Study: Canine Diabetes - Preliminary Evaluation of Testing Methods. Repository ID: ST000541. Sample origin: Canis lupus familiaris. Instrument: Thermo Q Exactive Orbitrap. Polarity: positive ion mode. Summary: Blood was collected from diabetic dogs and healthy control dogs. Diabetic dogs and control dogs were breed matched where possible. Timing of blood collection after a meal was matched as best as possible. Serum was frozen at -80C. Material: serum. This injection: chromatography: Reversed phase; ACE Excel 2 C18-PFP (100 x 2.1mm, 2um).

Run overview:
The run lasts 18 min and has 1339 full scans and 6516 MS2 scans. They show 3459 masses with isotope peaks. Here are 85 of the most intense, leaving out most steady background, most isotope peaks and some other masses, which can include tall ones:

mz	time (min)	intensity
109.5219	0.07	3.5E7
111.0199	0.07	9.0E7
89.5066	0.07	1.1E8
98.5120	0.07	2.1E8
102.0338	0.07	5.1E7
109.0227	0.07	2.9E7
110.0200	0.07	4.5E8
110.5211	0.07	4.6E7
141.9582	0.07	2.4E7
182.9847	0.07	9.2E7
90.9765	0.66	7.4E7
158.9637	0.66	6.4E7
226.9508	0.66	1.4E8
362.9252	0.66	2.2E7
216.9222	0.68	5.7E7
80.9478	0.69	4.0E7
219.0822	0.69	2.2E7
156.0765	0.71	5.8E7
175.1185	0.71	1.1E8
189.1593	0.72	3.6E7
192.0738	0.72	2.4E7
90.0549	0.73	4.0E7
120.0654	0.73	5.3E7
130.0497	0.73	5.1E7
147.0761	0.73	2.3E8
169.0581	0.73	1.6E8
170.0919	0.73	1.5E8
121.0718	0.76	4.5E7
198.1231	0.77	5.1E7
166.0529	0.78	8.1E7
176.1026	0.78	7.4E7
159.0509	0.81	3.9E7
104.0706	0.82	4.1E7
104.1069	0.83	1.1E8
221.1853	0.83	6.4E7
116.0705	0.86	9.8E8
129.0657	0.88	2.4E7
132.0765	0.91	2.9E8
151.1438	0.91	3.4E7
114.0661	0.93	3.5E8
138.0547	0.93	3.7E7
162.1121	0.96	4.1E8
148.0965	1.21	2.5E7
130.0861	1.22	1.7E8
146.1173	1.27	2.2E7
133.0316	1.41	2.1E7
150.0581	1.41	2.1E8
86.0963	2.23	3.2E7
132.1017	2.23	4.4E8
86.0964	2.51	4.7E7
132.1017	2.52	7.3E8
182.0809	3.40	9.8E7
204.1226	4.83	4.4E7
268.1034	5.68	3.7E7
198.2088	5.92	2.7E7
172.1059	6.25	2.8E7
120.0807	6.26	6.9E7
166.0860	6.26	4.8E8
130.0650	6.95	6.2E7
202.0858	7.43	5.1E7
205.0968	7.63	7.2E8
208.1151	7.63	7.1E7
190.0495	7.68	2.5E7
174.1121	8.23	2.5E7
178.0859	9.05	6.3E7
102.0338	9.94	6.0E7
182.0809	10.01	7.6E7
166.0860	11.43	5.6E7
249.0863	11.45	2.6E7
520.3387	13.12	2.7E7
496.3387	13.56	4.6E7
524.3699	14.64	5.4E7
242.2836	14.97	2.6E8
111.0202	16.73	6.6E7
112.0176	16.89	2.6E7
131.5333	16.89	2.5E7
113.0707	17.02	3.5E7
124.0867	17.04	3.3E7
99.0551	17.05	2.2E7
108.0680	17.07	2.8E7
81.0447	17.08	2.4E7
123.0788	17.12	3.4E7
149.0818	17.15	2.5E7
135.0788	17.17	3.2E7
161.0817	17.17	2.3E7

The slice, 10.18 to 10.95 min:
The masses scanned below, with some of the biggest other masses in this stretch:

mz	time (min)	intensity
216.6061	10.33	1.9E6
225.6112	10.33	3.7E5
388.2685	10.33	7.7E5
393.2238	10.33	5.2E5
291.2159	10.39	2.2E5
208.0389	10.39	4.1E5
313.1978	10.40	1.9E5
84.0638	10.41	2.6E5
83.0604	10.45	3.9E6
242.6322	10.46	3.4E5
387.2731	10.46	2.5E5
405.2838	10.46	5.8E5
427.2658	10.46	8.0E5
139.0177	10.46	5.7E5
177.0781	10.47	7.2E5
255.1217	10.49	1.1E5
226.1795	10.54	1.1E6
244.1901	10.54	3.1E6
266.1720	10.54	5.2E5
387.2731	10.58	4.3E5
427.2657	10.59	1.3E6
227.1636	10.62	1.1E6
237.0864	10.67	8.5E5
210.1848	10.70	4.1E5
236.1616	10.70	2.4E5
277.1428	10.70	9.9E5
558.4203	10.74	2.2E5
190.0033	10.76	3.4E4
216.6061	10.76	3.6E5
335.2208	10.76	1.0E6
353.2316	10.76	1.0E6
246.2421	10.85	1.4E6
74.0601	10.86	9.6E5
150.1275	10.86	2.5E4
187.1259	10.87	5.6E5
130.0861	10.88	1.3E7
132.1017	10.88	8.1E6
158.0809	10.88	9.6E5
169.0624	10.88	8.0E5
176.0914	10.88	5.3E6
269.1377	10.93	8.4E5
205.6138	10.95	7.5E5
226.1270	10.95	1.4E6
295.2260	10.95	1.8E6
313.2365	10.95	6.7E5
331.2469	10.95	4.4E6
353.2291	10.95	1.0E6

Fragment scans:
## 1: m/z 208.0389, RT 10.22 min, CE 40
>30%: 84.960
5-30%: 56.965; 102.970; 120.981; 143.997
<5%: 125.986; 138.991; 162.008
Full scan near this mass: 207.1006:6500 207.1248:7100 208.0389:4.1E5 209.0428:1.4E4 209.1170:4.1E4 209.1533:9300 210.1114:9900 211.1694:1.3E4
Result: Likely inorganic or metal-containing ion. Estimated probability 0.80.

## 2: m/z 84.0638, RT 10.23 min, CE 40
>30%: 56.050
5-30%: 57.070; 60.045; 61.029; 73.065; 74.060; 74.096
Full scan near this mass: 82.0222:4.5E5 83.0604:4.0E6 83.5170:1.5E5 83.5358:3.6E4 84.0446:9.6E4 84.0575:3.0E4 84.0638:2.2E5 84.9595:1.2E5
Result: Ion formula C4H7N2+; adduct and structure open. The selected precursor is its M+1 isotope peak. Estimated probability 0.98. The spectrum may be mixed.

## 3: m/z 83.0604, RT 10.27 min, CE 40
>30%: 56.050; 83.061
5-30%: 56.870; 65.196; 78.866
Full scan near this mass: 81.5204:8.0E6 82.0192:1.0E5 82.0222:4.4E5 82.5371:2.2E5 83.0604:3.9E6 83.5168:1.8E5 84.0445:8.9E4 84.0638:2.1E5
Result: Ion formula C4H7N2+; adduct and structure open. A better scan would help confirm this.

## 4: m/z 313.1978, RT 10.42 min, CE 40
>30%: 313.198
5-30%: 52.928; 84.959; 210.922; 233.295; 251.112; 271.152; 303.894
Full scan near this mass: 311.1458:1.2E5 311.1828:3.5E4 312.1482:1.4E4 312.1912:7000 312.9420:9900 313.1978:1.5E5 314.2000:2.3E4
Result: Ion formula probably C15H30NaO5+. Another ion of the same compound would help confirm this.

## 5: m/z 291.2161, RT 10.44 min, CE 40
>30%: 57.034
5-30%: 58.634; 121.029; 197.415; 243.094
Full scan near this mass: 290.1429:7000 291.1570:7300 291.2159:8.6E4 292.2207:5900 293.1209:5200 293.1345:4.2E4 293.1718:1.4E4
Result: Ion formula probably C15H31O5+. Estimated probability 0.90.
Annotated peaks:
  57.034 C3H5O+
Ranked candidates for C15H30O5 [M+H]+:
  1-[(2R,3R,4S)-3-hydroxy-4-nonoxyoxolan-2-yl]ethane-1,2-diol, CCCCCCCCCOC1COC(C(O)CO)C1O (7%)
  1-[(2R,3R,4S)-4-hydroxy-3-nonoxyoxolan-2-yl]ethane-1,2-diol, CCCCCCCCCOC1C(O)COC1C(O)CO (4%)
  none of these (89%)

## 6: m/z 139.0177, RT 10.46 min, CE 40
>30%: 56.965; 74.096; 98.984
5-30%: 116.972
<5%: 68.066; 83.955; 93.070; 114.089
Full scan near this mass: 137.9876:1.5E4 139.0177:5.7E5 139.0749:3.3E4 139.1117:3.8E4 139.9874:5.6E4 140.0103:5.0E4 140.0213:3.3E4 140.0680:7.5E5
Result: Likely inorganic or metal-containing ion. Estimated probability 0.80.

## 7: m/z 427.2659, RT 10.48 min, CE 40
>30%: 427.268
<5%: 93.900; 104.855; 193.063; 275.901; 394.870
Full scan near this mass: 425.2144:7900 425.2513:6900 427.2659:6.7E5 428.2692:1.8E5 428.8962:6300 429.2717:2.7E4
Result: Ion formula C21H40NaO7+; adduct and structure open. Another ion of the same compound would help confirm this.

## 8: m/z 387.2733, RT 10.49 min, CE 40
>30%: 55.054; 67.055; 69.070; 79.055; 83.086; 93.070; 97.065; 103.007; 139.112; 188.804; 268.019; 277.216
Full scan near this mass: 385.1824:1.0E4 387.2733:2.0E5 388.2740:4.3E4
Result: Ion formula probably C21H39O6+. Estimated probability 0.84.
Annotated peaks:
  55.054 C4H7+
  67.055 C5H7+
  69.070 C5H9+
  79.055 C6H7+
  83.086 C6H11+
  93.070 C7H9+
  97.065 C6H9O+
  139.112 C9H15O+
  277.216 C18H29O2+

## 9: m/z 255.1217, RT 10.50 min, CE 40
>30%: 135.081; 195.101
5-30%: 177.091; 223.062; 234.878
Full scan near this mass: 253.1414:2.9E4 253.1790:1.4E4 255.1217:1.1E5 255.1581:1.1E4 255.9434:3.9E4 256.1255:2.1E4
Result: Likely formula C13H18O5 ([M+H]+, ion C13H19O5+). A better scan would help confirm this. Estimated probability 0.82.
Annotated peaks:
  135.081 C9H11O+
  177.091 C11H13O2+ (loss of C2H6O3)
  195.101 C11H15O3+ (loss of C2H4O2)

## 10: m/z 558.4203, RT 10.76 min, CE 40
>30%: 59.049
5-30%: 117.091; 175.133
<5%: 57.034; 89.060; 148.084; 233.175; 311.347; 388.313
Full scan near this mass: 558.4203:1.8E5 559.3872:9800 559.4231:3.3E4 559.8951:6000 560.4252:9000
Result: PPG (9), CC(O)COC(C)COC(C)COC(C)COC(C)COC(C)COC(C)COC(C)COC(C)CO; C27H56O10, [M+NH4]+. No standard was run. Estimated probability 0.97. Likely class: Organooxygen compounds.
Annotated peaks:
  59.049 C3H7O+
  117.091 C6H13O2+
  175.133 C9H19O3+
  233.175 C12H25O4+
Ranked candidates for C27H56O10 [M+NH4]+:
  PPG (9), CC(O)COC(C)COC(C)COC(C)COC(C)COC(C)COC(C)COC(C)COC(C)CO (97%)
  none of these (3%)

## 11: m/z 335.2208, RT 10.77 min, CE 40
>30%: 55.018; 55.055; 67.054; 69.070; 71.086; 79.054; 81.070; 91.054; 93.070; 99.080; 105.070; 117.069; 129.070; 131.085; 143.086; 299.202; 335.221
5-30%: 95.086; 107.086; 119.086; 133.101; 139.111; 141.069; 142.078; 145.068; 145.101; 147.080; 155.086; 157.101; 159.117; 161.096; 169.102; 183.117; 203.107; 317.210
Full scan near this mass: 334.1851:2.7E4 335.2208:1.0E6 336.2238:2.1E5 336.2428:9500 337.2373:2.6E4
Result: Ion formula C20H31O4+; adduct and structure open. Estimated probability 1.00.
Annotated peaks:
  55.018 C3H3O+
  55.055 C4H7+
  67.054 C5H7+
  69.070 C5H9+
  71.086 C5H11+
  79.054 C6H7+
  81.070 C6H9+
  91.054 C7H7+
  93.070 C7H9+
  95.086 C7H11+
  99.080 C6H11O+
  105.070 C8H9+
  107.086 C8H11+
  117.069 C9H9+
  119.086 C9H11+
  129.070 C10H9+
  131.085 C10H11+
  133.101 C10H13+
  139.111 C9H15O+
  141.069 C11H9+
  142.078 C11H10+•
  143.086 C11H11+
  145.101 C11H13+
  147.080 C10H11O+
  155.086 C12H11+
  157.101 C12H13+
  159.117 C12H15+
  161.096 C11H13O+
  169.102 C13H13+
  183.117 C14H15+
  203.107 C13H15O2+
  317.210 C20H29O3+ (loss of H2O)
  335.221 precursor

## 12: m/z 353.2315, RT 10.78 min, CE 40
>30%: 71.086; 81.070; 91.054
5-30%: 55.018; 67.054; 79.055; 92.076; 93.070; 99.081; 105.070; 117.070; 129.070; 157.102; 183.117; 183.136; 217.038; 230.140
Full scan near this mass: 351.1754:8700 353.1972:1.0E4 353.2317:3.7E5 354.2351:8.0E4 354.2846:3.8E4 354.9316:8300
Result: Ion formula C20H33O5+; adduct and structure open. Estimated probability 1.00.
Annotated peaks:
  55.018 C3H3O+
  67.054 C5H7+
  71.086 C5H11+
  79.055 C6H7+
  81.070 C6H9+
  91.054 C7H7+
  93.070 C7H9+
  99.081 C6H11O+
  105.070 C8H9+
  117.070 C9H9+
  129.070 C10H9+
  157.102 C12H13+
  183.117 C14H15+

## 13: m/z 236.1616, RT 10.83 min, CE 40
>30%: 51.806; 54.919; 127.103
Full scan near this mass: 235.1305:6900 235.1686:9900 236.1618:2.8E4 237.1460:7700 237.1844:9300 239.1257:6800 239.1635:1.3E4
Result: Ion formula C12H23NNaO2+; adduct and structure open. Another ion of the same compound would help confirm this. Some main peaks are unassigned, so the spectrum may be mixed.

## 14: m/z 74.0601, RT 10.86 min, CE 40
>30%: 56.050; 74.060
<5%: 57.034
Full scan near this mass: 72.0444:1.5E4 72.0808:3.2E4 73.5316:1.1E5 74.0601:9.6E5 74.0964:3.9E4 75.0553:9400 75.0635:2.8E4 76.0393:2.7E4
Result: [M+H]+ of C3H7NO; best candidate, uncertain: Aminoacetone, CC(=O)CN. Estimated probability 0.52.
Annotated peaks:
  56.050 C3H6N+ (loss of H2O)
  57.034 C3H5O+ (loss of NH3)
  74.060 precursor
Ranked candidates for C3H7NO [M+H]+:
  Aminoacetone, CC(=O)CN (52%)
  none of these (48%)

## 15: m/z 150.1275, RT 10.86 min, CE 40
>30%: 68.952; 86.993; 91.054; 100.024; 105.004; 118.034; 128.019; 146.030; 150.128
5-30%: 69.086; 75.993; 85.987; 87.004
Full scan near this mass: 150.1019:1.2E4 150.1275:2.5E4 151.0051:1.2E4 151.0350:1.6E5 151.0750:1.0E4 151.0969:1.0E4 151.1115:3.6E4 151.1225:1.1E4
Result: Ion formula probably C10H16N+. Some main peaks are unassigned, so the spectrum may be mixed.

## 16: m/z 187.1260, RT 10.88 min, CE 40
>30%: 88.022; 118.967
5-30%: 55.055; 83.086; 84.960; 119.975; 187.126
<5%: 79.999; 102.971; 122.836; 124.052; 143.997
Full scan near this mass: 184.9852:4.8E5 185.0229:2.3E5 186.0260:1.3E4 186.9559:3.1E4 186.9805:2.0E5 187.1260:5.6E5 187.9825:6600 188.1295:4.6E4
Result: [M+H]+ of C9H18N2S, probably 3-cyclohexyl-1,1-dimethylthiourea, CN(C)C(=S)NC1CCCCC1. Estimated probability 0.72.
Annotated peaks:
  55.055 C4H7+
  83.086 C6H11+ (piece *C1CCCCC1)
  88.022 C3H6NS+ (loss of C6H13N)
  187.126 precursor
Ranked candidates for C9H18N2S [M+H]+:
  3-cyclohexyl-1,1-dimethylthiourea, CN(C)C(=S)NC1CCCCC1 (72%)
  none of these (28%)

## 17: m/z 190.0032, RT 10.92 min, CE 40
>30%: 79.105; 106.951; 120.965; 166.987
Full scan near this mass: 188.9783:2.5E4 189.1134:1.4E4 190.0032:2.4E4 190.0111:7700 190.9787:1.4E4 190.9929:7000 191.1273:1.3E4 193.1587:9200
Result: Likely inorganic or metal-containing ion. Estimated probability 0.65.

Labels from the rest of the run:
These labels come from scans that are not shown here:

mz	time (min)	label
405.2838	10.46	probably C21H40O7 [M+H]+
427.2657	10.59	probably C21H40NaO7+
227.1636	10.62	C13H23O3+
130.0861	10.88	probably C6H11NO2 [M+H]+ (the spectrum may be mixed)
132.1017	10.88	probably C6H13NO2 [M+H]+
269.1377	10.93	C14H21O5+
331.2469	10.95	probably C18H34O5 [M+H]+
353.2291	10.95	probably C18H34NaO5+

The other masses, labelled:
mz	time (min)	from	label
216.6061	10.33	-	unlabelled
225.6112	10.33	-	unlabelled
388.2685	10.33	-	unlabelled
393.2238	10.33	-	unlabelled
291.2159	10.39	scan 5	tentatively C15H31O5+
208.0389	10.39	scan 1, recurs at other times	probably an inorganic or metal-containing ion (perhaps background, or a peak's tail)
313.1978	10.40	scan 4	tentatively C15H30NaO5+
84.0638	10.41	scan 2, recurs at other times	perhaps an isotope peak of C4H7N2+ (perhaps background, or a peak's tail)
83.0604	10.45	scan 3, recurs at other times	probably C4H7N2+ (perhaps background, or a peak's tail)
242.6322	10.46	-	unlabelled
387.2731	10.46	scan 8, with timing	probably [M+H-H2O]+ of the molecule that gives 405.2838 (C21H40O7)
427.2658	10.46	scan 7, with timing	probably [M+Na]+ of the molecule that gives 405.2838 (C21H40O7)
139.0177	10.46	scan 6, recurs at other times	probably an inorganic or metal-containing ion (perhaps background, or a peak's tail)
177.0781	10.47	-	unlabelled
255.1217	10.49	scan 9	probably C13H18O5 [M+H]+
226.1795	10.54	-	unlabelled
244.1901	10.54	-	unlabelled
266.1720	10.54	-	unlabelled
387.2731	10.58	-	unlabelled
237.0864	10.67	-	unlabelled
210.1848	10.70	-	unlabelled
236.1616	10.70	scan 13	probably C12H23NNaO2+ (the spectrum may be mixed)
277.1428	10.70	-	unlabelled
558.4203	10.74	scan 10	PPG (9), C27H56O10 [M+NH4]+, usually a lab contaminant
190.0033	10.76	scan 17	probably an inorganic or metal-containing ion
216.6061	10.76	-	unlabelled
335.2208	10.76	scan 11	C20H31O4+
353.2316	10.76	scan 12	C20H33O5+
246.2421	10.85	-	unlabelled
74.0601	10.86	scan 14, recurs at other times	tentatively Aminoacetone, C3H7NO [M+H]+ (perhaps background, or a peak's tail)
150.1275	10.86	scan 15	tentatively C10H16N+ (the spectrum may be mixed)
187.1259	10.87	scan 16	likely 3-cyclohexyl-1,1-dimethylthiourea, C9H18N2S [M+H]+
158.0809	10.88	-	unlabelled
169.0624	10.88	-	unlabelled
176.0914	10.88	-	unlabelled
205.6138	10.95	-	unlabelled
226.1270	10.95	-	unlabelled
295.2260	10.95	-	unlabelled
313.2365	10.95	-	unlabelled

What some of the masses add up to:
- At 10.46 min, 3 masses probably come from one molecule, C21H40O7: 405.2838 [M+H]+, 427.2658 [M+Na]+ and 387.2731 [M+H-H2O]+.